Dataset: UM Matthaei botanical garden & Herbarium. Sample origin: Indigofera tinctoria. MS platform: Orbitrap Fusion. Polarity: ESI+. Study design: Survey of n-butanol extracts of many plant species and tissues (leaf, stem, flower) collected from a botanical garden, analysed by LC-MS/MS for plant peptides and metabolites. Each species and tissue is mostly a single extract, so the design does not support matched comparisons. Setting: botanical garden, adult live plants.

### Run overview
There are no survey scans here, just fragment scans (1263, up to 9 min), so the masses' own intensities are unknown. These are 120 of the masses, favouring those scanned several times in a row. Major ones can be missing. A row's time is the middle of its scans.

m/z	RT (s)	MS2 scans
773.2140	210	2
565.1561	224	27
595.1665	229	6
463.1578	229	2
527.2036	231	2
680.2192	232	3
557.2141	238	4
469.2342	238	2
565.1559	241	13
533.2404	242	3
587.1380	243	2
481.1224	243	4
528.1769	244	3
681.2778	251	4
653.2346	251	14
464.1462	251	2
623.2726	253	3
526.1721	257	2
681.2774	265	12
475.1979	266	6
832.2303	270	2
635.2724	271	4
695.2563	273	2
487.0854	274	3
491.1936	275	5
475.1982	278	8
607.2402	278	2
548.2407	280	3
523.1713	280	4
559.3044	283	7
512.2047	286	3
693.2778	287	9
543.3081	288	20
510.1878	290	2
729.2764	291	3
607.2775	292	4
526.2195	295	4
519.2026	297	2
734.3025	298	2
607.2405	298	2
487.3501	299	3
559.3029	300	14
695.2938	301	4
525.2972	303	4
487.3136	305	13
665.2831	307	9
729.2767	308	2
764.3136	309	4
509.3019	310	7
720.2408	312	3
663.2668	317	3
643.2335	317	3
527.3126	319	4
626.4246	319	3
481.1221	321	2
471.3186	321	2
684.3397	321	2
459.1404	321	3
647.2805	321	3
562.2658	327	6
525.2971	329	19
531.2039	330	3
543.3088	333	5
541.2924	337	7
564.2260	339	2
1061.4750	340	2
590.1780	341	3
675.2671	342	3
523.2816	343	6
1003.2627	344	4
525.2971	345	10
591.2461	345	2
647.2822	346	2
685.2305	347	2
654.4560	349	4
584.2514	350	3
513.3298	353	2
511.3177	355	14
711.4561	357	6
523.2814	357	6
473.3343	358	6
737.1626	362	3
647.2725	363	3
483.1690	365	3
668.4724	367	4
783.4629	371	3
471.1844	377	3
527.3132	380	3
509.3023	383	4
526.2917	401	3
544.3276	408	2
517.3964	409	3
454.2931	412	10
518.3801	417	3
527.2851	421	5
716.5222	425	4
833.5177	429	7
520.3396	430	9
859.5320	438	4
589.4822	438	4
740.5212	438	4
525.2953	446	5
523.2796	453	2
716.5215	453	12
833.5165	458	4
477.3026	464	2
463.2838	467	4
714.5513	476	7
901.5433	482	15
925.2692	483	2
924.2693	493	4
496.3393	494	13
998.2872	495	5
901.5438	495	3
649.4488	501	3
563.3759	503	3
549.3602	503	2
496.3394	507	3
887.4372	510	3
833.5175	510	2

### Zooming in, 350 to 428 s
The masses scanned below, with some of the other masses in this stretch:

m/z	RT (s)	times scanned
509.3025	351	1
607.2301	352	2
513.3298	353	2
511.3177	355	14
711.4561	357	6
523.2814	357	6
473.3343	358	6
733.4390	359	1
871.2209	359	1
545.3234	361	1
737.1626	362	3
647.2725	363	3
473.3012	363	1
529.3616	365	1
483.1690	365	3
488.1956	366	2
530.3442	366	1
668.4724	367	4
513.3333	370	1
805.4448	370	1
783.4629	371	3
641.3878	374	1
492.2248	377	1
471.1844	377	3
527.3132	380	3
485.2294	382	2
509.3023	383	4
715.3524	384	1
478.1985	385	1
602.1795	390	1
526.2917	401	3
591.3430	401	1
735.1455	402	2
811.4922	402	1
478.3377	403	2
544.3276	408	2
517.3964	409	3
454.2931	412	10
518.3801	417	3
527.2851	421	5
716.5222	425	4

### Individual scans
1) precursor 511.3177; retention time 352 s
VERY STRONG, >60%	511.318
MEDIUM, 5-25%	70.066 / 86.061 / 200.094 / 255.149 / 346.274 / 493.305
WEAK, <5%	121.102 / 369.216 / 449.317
Ranked ion formulas (unconfirmed): C30H43N2O5+ 0.64. If C30H43N2O5+: assigned ions: 493.305 C30H41N2O4+, 449.317 C29H41N2O2+, 369.216 C22H29N2O3+, 346.274 C22H36NO2+, 255.149 C16H19N2O+, 121.102 C9H13+, 86.061 C4H8NO+, 70.066 C4H8N+.

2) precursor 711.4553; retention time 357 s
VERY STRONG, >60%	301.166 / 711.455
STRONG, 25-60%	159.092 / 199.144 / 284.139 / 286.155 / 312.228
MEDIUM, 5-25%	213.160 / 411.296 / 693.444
C37H59N8O6+; most likely C37H58N8O6 as [M+H]+. No structure assigned. Estimated probability 0.99.
Annotated peaks:
- 711.455 = C37H59N8O6+ precursor
- 693.444 = C37H57N8O5+ (loss of H2O)
- 312.228 = C16H30N3O3+
- 286.155 = C16H20N3O2+
- 284.139 = C16H18N3O2+
- 213.160 = C11H21N2O2+
- 199.144 = C10H19N2O2+
- 159.092 = C10H11N2+

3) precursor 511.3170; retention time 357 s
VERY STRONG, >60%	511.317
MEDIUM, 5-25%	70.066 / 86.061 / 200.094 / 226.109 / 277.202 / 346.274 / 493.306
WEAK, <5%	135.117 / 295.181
Tentative composition C30H43N2O5+. Estimated probability 0.57.
Annotated peaks:
- 511.317 = C30H43N2O5+ precursor
- 493.306 = C30H41N2O4+ (loss of H2O)
- 346.274 = C22H36NO2+
- 295.181 = C19H23N2O+
- 277.202 = C14H29O5+
- 226.109 = C11H16NO4+
- 200.094 = C12H12N2O+•
- 135.117 = C10H15+
- 86.061 = C4H8NO+
- 70.066 = C4H8N+

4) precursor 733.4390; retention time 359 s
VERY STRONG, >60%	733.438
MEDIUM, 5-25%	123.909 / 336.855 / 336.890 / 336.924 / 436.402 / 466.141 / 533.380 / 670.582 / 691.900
Comes out with scan 2, and together they fit one molecule, C37H58N8O6, as [M+H]+ there and [M+Na]+ here. So this ion is probably C37H58N8NaO6+.

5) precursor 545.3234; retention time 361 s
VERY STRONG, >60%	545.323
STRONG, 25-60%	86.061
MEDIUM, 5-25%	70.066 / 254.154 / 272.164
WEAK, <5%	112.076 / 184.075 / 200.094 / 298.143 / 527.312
Low-mass fragments fit 86.061 C4H8NO+, 70.066 C4H8N+. Ranked ion formulas (unconfirmed): C30H45N2O7+ 0.47.

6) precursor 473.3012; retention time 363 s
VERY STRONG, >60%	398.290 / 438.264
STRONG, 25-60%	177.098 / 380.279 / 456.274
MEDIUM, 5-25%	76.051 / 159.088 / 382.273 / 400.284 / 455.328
Tentative composition C27H41N2O5+. A better scan would help confirm this. Estimated probability 0.86.
Annotated peaks:
- 456.274 = C27H38NO5+ (loss of NH3)
- 438.264 = C27H36NO4+ (loss of H2O + NH3)
- 400.284 = C25H38NO3+ (loss of C2H3NO2)
- 382.273 = C25H36NO2+ (loss of C2H5NO3)
- 380.279 = C22H38NO4+ (loss of C5H3NO)

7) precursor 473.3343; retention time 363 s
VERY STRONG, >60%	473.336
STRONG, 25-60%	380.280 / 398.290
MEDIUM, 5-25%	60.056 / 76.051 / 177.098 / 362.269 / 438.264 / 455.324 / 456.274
Losses from the precursor: H2O to 455.324. Ranked ion formulas (unconfirmed): C23H45N4O6+ 0.11.

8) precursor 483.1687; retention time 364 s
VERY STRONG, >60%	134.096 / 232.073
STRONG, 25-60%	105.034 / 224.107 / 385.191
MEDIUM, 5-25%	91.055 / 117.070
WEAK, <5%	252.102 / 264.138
C25H28N2O6P+; most likely C25H27N2O6P as [M+H]+. No structure assigned. Estimated probability 0.96.
Chance of each structure for C25H27N2O6P [M+H]+:
- O=C(NC(Cc1ccccc1)C(=O)NC(COP(=O)(O)O)Cc1ccccc1)c1ccccc1 (in silico) 23%
- none of these 77%
Annotated peaks:
- 385.191 = C25H25N2O2+ (loss of H3PO4)
- 232.073 = C9H15NO4P+
- 224.107 = C15H14NO+
- 134.096 = C9H12N+
- 117.070 = C9H9+
- 105.034 = C7H5O+
- 91.055 = C7H7+

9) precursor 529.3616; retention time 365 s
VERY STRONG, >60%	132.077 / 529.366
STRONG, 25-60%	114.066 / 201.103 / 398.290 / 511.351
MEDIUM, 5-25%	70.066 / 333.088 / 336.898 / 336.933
Losses from the precursor: H2O to 511.351. Low-mass fragments fit 70.066 C4H8N+.

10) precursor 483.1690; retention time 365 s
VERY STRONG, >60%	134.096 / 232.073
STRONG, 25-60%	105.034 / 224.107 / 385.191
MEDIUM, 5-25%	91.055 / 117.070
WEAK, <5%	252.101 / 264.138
C25H28N2O6P+; most likely C25H27N2O6P as [M+H]+. No structure assigned. Estimated probability 0.96. Class: Carboxylic acids and derivatives.
Chance of each structure for C25H27N2O6P [M+H]+:
- O=C(NC(Cc1ccccc1)C(=O)NC(COP(=O)(O)O)Cc1ccccc1)c1ccccc1 (in silico) 23%
- none of these 77%
Annotated peaks:
- 385.191 = C25H25N2O2+ (loss of H3PO4)
- 232.073 = C9H15NO4P+
- 224.107 = C15H14NO+
- 134.096 = C9H12N+
- 117.070 = C9H9+
- 105.034 = C7H5O+
- 91.055 = C7H7+

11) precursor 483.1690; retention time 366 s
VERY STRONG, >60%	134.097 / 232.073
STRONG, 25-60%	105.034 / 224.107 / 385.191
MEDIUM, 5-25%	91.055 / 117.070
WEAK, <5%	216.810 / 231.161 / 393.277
C25H28N2O6P+; most likely C25H27N2O6P as [M+H]+. No structure assigned. Estimated probability 0.96.
Chance of each structure for C25H27N2O6P [M+H]+:
- O=C(NC(Cc1ccccc1)C(=O)NC(COP(=O)(O)O)Cc1ccccc1)c1ccccc1 (in silico) 23%
- none of these 77%
Annotated peaks:
- 385.191 = C25H25N2O2+ (loss of H3PO4)
- 232.073 = C9H15NO4P+
- 224.107 = C15H14NO+
- 134.097 = C9H12N+
- 117.070 = C9H9+
- 105.034 = C7H5O+
- 91.055 = C7H7+

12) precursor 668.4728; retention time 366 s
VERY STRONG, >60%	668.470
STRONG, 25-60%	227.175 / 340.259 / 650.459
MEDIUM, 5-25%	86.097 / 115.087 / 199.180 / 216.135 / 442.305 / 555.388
C33H62N7O7+; most likely C33H61N7O7 as [M+H]+. No structure assigned. Estimated probability 0.99. Class: Carboxylic acids and derivatives.
Annotated peaks:
- 668.470 = C33H62N7O7+ precursor
- 650.459 = C33H60N7O6+ (loss of H2O)
- 555.388 = C27H51N6O6+
- 340.259 = C18H34N3O3+
- 227.175 = C12H23N2O2+
- 216.135 = C9H18N3O3+
- 199.180 = C11H23N2O+
- 115.087 = C5H11N2O+
- 86.097 = C5H12N+

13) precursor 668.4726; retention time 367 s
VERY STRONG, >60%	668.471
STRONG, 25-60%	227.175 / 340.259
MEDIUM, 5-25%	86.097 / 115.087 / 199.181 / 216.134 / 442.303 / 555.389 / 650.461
C33H62N7O7+; most likely C33H61N7O7 as [M+H]+. No structure assigned. Estimated probability 0.99.
Annotated peaks:
- 668.471 = C33H62N7O7+ precursor
- 650.461 = C33H60N7O6+ (loss of H2O)
- 442.303 = C21H40N5O5+
- 340.259 = C18H34N3O3+
- 227.175 = C12H23N2O2+
- 216.134 = C9H18N3O3+
- 199.181 = C11H23N2O+
- 115.087 = C5H11N2O+
- 86.097 = C5H12N+

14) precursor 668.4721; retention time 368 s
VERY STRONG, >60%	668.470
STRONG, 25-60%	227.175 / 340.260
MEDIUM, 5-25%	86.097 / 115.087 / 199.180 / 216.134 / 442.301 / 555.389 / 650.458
C33H62N7O7+; most likely C33H61N7O7 as [M+H]+. No structure assigned. Estimated probability 0.99.
Annotated peaks:
- 668.470 = C33H62N7O7+ precursor
- 650.458 = C33H60N7O6+ (loss of H2O)
- 442.301 = C21H40N5O5+
- 340.260 = C18H34N3O3+
- 227.175 = C12H23N2O2+
- 216.134 = C9H18N3O3+
- 199.180 = C11H23N2O+
- 115.087 = C5H11N2O+
- 86.097 = C5H12N+

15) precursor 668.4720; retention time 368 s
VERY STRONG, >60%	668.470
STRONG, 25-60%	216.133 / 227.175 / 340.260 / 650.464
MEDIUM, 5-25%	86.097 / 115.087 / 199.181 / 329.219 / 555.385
C33H62N7O7+; most likely C33H61N7O7 as [M+H]+. No structure assigned. Estimated probability 0.97. Class: Carboxylic acids and derivatives.
Annotated peaks:
- 668.470 = C33H62N7O7+ precursor
- 650.464 = C33H60N7O6+ (loss of H2O)
- 555.385 = C27H51N6O6+
- 340.260 = C18H34N3O3+
- 329.219 = C15H29N4O4+
- 227.175 = C12H23N2O2+
- 199.181 = C11H23N2O+
- 115.087 = C5H11N2O+
- 86.097 = C5H12N+

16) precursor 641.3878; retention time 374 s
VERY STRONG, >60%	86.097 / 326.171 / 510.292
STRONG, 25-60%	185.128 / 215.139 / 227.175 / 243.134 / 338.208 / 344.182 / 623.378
C30H53N6O9+; most likely C30H52N6O9 as [M+H]+. No structure assigned. Estimated probability 0.99. Class: Carboxylic acids and derivatives.
Annotated peaks:
- 623.378 = C30H51N6O8+ (loss of H2O)
- 510.292 = C24H40N5O7+
- 344.182 = C15H26N3O6+
- 338.208 = C17H28N3O4+
- 326.171 = C15H24N3O5+
- 243.134 = C11H19N2O4+
- 227.175 = C12H23N2O2+
- 215.139 = C10H19N2O3+
- 185.128 = C9H17N2O2+
- 86.097 = C5H12N+

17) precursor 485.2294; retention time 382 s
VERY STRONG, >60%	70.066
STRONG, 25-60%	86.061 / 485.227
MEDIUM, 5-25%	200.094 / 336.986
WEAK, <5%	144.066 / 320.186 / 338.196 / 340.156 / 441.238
Low-mass fragments fit 86.061 C4H8NO+, 70.066 C4H8N+. Ranked ion formulas (unconfirmed): C26H33N2O7+ 0.12.

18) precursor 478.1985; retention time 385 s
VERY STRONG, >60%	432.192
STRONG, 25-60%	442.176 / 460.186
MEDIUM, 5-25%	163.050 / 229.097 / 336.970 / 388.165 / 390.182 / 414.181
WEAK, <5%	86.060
Tentative composition C26H28N3O6+. Estimated probability 0.85.
Annotated peaks:
- 460.186 = C26H26N3O5+ (loss of H2O)
- 442.176 = C26H24N3O4+ (loss of 2 H2O)
- 432.192 = C25H26N3O4+ (loss of CH2O2)
- 414.181 = C25H24N3O3+ (loss of CH2O2 + H2O)
- 390.182 = C23H24N3O3+ (loss of C3H4O3)
- 388.165 = C23H22N3O3+ (loss of C3H6O3)
- 229.097 = C13H13N2O2+
- 163.050 = C8H7N2O2+

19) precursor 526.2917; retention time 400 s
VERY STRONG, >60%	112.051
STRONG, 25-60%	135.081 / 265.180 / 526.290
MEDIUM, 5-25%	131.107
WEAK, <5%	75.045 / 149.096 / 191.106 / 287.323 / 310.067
Ranked ion formulas (unconfirmed): C29H40N3O6+ 0.42.

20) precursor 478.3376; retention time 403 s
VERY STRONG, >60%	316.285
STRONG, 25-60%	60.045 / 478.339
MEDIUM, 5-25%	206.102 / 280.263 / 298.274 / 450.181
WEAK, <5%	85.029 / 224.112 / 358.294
The ion is C24H48NO8+. Estimated probability 0.96. Class: Sphingolipids.
Annotated peaks:
- 478.339 = C24H48NO8+ precursor
- 358.294 = C20H40NO4+
- 316.285 = C18H38NO3+
- 298.274 = C18H36NO2+
- 280.263 = C18H34NO+
- 224.112 = C8H18NO6+
- 206.102 = C8H16NO5+
- 85.029 = C4H5O2+
- 60.045 = C2H6NO+

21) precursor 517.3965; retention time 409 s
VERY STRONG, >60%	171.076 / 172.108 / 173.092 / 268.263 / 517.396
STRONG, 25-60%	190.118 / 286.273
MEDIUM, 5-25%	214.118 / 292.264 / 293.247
Tentative composition C26H53N4O6+. Estimated probability 0.50.
Annotated peaks:
- 517.396 = C26H53N4O6+ precursor
- 292.264 = C19H34NO+
- 286.273 = C17H36NO2+
- 268.263 = C17H34NO+
- 214.118 = C9H16N3O3+
- 190.118 = C7H16N3O3+
- 173.092 = C7H13N2O3+
- 172.108 = C7H14N3O2+
- 171.076 = C7H11N2O3+

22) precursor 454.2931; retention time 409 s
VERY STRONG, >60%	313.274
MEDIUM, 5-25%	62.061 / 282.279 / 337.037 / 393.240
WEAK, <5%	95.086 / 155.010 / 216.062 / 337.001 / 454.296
Lipid: LPE 16:0 (C21H44NO7P, [M+H]+).
Annotated peaks:
- 454.296 = C21H45NO7P+ precursor
- 393.240 = C19H38O6P+ (loss of C2H7NO)
- 313.274 = C19H37O3+
- 282.279 = C18H36NO+
- 155.010 = C3H8O5P+
- 62.061 = C2H8NO+

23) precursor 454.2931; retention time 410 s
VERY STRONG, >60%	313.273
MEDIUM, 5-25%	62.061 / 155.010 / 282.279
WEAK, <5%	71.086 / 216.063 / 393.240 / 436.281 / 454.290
LPE 16:0, C21H44NO7P, [M+H]+; lysophosphatidylethanolamine by its class-specific fragments.
Annotated peaks:
- 454.290 = C21H45NO7P+ precursor
- 313.273 = C19H37O3+
- 282.279 = C18H36NO+
- 155.010 = C3H8O5P+
- 62.061 = C2H8NO+

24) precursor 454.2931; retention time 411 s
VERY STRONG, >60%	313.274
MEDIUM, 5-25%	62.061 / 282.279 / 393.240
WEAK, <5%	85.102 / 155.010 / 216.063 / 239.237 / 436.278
Fragments are those of a lysophosphatidylethanolamine. Mass fits LPE 16:0, C21H44NO7P, as [M+H]+. Branching and the place of the chain on the backbone are not determined.
Annotated peaks:
- 393.240 = C19H38O6P+ (loss of C2H7NO)
- 313.274 = C19H37O3+
- 282.279 = C18H36NO+
- 62.061 = C2H8NO+

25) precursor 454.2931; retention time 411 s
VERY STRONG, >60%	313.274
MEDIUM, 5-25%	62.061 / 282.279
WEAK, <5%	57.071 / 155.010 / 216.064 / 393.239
[M+H]+ of LPE 16:0, C21H44NO7P (rule-based lipid annotation).
Annotated peaks:
- 393.239 = C19H38O6P+ (loss of C2H7NO)
- 313.274 = C19H37O3+
- 282.279 = C18H36NO+
- 155.010 = C3H8O5P+
- 62.061 = C2H8NO+

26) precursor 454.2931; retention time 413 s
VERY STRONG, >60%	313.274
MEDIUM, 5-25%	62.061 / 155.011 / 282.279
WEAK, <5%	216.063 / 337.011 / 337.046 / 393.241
[M+H]+ of LPE 16:0, C21H44NO7P (rule-based lipid annotation). Branching and the place of the chain on the backbone are not determined.
Annotated peaks:
- 313.274 = C19H37O3+
- 282.279 = C18H36NO+
- 155.011 = C3H8O5P+
- 62.061 = C2H8NO+

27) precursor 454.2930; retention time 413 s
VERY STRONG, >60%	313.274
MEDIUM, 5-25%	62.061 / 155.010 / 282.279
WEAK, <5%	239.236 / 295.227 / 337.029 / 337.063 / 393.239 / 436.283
LPE 16:0, C21H44NO7P, [M+H]+; lysophosphatidylethanolamine by its class-specific fragments.
Annotated peaks:
- 393.239 = C19H38O6P+ (loss of C2H7NO)
- 313.274 = C19H37O3+
- 282.279 = C18H36NO+
- 155.010 = C3H8O5P+
- 62.061 = C2H8NO+

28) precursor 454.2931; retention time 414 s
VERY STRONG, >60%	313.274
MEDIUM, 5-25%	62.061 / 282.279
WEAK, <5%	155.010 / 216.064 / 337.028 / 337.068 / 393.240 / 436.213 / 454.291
Lipid: LPE 16:0 (C21H44NO7P, [M+H]+).
Annotated peaks:
- 454.291 = C21H45NO7P+ precursor
- 393.240 = C19H38O6P+ (loss of C2H7NO)
- 313.274 = C19H37O3+
- 282.279 = C18H36NO+
- 155.010 = C3H8O5P+
- 62.061 = C2H8NO+

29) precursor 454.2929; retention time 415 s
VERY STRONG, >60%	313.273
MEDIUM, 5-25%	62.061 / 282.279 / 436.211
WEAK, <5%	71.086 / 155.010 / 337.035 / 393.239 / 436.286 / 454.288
Level 3: LPE 16:0 | C21H44NO7P | [M+H]+. Branching and the place of the chain on the backbone are not determined.
Annotated peaks:
- 393.239 = C19H38O6P+ (loss of C2H7NO)
- 313.273 = C19H37O3+
- 282.279 = C18H36NO+
- 155.010 = C3H8O5P+
- 62.061 = C2H8NO+

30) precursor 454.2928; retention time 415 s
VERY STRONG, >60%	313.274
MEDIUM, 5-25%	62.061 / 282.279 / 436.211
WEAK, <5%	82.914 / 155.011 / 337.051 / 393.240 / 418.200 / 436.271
Level 3: LPE 16:0 | C21H44NO7P | [M+H]+.
Annotated peaks:
- 313.274 = C19H37O3+
- 282.279 = C18H36NO+
- 155.011 = C3H8O5P+
- 62.061 = C2H8NO+

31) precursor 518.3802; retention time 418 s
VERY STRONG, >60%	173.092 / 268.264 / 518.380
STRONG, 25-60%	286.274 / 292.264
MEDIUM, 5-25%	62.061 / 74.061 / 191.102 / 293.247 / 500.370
Losses from the precursor: H2O to 500.370. Low-mass fragments fit 173.092 C7H13N2O3+, 74.061 C3H8NO+, 62.061 C2H8NO+. Ranked ion formulas (unconfirmed): C26H52N3O7+ 0.19.

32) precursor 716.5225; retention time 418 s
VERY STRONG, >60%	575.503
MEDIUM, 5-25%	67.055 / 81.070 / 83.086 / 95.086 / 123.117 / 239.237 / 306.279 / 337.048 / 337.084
Lipid: PE 34:2 (C39H74NO8P, [M+H]+).
Annotated peaks:
- 575.503 = C37H67O4+
- 306.279 = C20H36NO+
- 239.237 = C16H31O+
- 123.117 = C9H15+
- 95.086 = C7H11+
- 83.086 = C6H11+
- 81.070 = C6H9+
- 67.055 = C5H7+

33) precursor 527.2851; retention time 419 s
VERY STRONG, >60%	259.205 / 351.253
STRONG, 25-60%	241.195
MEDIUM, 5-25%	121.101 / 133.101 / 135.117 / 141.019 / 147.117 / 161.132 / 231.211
The ion is C27H43O10+. Estimated probability 0.93.
Annotated peaks:
- 351.253 = C21H35O4+
- 259.205 = C18H27O+
- 241.195 = C18H25+
- 231.211 = C17H27+
- 161.132 = C12H17+
- 147.117 = C11H15+
- 141.019 = C6H5O4+
- 135.117 = C10H15+
- 133.101 = C10H13+
- 121.101 = C9H13+

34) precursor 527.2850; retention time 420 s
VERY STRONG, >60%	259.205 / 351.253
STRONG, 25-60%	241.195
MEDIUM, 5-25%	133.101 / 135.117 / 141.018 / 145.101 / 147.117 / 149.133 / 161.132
The ion is C27H43O10+. Estimated probability 0.93.
Annotated peaks:
- 351.253 = C21H35O4+
- 259.205 = C18H27O+
- 241.195 = C18H25+
- 161.132 = C12H17+
- 149.133 = C11H17+
- 147.117 = C11H15+
- 145.101 = C11H13+
- 141.018 = C6H5O4+
- 135.117 = C10H15+
- 133.101 = C10H13+

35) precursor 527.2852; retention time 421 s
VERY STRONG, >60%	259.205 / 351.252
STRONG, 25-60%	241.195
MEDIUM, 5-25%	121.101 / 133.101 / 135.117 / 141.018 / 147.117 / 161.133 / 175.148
The ion is C27H43O10+. Estimated probability 0.93.
Annotated peaks:
- 351.252 = C21H35O4+
- 259.205 = C18H27O+
- 241.195 = C18H25+
- 175.148 = C13H19+
- 161.133 = C12H17+
- 147.117 = C11H15+
- 141.018 = C6H5O4+
- 135.117 = C10H15+
- 133.101 = C10H13+
- 121.101 = C9H13+

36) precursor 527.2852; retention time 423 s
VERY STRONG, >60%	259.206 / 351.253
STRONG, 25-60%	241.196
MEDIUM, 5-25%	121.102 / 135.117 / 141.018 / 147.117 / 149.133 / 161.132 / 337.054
The ion is C27H43O10+. Estimated probability 0.93.
Annotated peaks:
- 351.253 = C21H35O4+
- 259.206 = C18H27O+
- 241.196 = C18H25+
- 161.132 = C12H17+
- 149.133 = C11H17+
- 147.117 = C11H15+
- 141.018 = C6H5O4+
- 135.117 = C10H15+
- 121.102 = C9H13+

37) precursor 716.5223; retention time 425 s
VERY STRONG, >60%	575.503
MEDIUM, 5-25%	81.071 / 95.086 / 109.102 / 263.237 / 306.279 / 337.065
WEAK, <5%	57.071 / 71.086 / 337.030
Lipid: PE 34:2 (C39H74NO8P, [M+H]+).
Annotated peaks:
- 575.503 = C37H67O4+
- 306.279 = C20H36NO+
- 263.237 = C18H31O+
- 109.102 = C8H13+
- 95.086 = C7H11+
- 81.071 = C6H9+
- 71.086 = C5H11+
- 57.071 = C4H9+

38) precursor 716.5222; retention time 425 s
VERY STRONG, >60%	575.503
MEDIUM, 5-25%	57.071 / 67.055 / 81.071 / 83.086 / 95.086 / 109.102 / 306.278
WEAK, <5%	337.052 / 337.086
phosphatidylethanolamine; PE 34:2; C39H74NO8P; [M+H]+. Sum composition; the individual chains are not resolved.
Annotated peaks:
- 575.503 = C37H67O4+
- 306.278 = C20H36NO+
- 109.102 = C8H13+
- 95.086 = C7H11+
- 83.086 = C6H11+
- 81.071 = C6H9+
- 67.055 = C5H7+
- 57.071 = C4H9+

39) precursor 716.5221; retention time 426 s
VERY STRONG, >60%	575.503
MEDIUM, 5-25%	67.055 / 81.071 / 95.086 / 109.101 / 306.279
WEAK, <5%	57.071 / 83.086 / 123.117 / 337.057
[M+H]+ of PE 34:2, C39H74NO8P (rule-based lipid annotation).
Annotated peaks:
- 575.503 = C37H67O4+
- 306.279 = C20H36NO+
- 123.117 = C9H15+
- 109.101 = C8H13+
- 95.086 = C7H11+
- 83.086 = C6H11+
- 81.071 = C6H9+
- 67.055 = C5H7+
- 57.071 = C4H9+

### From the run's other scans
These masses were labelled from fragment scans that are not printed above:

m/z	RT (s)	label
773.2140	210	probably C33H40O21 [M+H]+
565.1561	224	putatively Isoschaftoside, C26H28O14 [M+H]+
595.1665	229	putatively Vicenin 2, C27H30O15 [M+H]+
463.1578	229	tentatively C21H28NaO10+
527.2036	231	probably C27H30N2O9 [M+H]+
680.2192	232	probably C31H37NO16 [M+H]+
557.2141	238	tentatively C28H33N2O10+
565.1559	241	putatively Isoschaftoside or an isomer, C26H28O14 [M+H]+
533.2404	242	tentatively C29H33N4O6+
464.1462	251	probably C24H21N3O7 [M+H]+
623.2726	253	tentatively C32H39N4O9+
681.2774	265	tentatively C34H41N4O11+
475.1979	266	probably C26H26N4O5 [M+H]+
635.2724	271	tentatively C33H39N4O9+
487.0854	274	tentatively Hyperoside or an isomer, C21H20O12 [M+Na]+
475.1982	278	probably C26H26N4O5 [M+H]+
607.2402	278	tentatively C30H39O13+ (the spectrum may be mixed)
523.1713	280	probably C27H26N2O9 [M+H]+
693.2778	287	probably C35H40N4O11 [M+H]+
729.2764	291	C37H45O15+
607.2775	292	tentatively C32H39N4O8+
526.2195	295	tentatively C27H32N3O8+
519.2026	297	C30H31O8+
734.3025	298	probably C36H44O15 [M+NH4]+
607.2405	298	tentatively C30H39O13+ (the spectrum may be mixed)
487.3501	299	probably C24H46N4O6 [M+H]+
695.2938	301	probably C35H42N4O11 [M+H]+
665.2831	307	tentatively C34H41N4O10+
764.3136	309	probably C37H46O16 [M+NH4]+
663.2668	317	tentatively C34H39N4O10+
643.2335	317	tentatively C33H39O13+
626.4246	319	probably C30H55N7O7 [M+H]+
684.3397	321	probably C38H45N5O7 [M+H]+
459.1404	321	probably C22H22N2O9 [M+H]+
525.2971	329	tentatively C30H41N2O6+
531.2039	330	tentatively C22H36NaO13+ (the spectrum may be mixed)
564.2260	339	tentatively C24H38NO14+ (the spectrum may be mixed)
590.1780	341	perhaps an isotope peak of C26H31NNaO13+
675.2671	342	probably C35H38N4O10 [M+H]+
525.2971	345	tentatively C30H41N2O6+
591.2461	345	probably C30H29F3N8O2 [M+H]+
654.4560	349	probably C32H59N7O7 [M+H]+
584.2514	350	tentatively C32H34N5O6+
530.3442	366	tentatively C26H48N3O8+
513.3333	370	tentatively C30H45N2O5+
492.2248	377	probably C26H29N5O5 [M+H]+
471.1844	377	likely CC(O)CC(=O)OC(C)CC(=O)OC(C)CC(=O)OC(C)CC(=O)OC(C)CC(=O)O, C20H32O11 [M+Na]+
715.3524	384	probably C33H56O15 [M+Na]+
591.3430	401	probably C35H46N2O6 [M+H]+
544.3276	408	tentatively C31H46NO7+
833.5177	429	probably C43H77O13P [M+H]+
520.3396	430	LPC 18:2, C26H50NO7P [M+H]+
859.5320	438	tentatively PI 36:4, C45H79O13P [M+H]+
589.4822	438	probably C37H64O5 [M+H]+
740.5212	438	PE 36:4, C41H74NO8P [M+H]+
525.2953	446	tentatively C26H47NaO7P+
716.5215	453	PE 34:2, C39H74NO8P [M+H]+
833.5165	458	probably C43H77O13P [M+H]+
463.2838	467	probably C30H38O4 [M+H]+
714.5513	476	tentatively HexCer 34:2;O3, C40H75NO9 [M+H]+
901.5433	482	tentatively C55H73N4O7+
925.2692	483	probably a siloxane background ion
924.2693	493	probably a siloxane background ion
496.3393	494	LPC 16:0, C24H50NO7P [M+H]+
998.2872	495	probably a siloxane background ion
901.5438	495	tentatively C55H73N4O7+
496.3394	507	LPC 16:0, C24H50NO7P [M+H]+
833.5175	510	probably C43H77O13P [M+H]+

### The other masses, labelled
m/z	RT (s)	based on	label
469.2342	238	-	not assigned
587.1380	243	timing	probably [M+Na]+ of the molecule that gives 565.1559 (putatively Isoschaftoside or an isomer)
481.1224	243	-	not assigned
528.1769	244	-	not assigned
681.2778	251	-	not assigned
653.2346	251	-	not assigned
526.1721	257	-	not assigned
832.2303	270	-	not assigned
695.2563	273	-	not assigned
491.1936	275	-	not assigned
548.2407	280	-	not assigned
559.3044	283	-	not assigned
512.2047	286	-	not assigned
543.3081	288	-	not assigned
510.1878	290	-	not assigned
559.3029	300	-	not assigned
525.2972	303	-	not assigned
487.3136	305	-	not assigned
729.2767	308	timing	probably [M+H-H2O]+ of the molecule that gives 764.3136 (C37H46O16)
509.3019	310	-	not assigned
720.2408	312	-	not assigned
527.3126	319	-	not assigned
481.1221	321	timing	probably [M+Na]+ of the molecule that gives 459.1404 (C22H22N2O9)
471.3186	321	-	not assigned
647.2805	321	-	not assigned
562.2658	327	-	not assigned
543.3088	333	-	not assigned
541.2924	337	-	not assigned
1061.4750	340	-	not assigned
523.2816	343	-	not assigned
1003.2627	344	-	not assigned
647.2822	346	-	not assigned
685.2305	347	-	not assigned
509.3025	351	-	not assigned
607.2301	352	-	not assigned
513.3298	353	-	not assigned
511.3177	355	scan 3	tentatively C30H43N2O5+
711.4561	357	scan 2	probably C37H58N8O6 [M+H]+
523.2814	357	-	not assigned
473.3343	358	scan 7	not assigned
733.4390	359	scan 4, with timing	probably [M+Na]+ of the molecule that gives 711.4561 (C37H58N8O6)
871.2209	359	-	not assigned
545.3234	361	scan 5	not assigned
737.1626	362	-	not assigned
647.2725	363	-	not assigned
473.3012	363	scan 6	tentatively C27H41N2O5+
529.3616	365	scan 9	not assigned
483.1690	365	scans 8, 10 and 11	probably C25H27N2O6P [M+H]+
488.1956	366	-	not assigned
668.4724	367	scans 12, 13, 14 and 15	probably C33H61N7O7 [M+H]+
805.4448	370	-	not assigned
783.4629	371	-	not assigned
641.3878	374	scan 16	probably C30H52N6O9 [M+H]+
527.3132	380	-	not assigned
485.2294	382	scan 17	not assigned
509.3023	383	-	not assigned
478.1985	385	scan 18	tentatively C26H28N3O6+
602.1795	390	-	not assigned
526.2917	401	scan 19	not assigned
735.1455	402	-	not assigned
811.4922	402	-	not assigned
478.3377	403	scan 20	C24H48NO8+
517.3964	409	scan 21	tentatively C26H53N4O6+
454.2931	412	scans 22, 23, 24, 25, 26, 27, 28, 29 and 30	LPE 16:0, C21H44NO7P [M+H]+
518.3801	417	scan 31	not assigned
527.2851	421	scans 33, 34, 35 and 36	C27H43O10+
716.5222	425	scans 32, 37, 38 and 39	PE 34:2, C39H74NO8P [M+H]+
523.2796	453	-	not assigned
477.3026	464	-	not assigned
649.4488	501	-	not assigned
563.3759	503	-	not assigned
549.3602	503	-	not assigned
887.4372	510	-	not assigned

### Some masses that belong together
- At 241 s, 2 masses probably come from one molecule, putatively Isoschaftoside or an isomer (C26H28O14): 565.1559 [M+H]+ and 587.1380 [M+Na]+.
- At 309 s, 2 masses probably come from one molecule, C37H46O16: 764.3136 [M+NH4]+ and 729.2767 [M+H-H2O]+.
- At 321 s, 2 masses probably come from one molecule, C22H22N2O9: 459.1404 [M+H]+ and 481.1221 [M+Na]+.
- At 357 s, 2 masses probably come from one molecule, C37H58N8O6: 711.4561 [M+H]+ and 733.4390 [M+Na]+.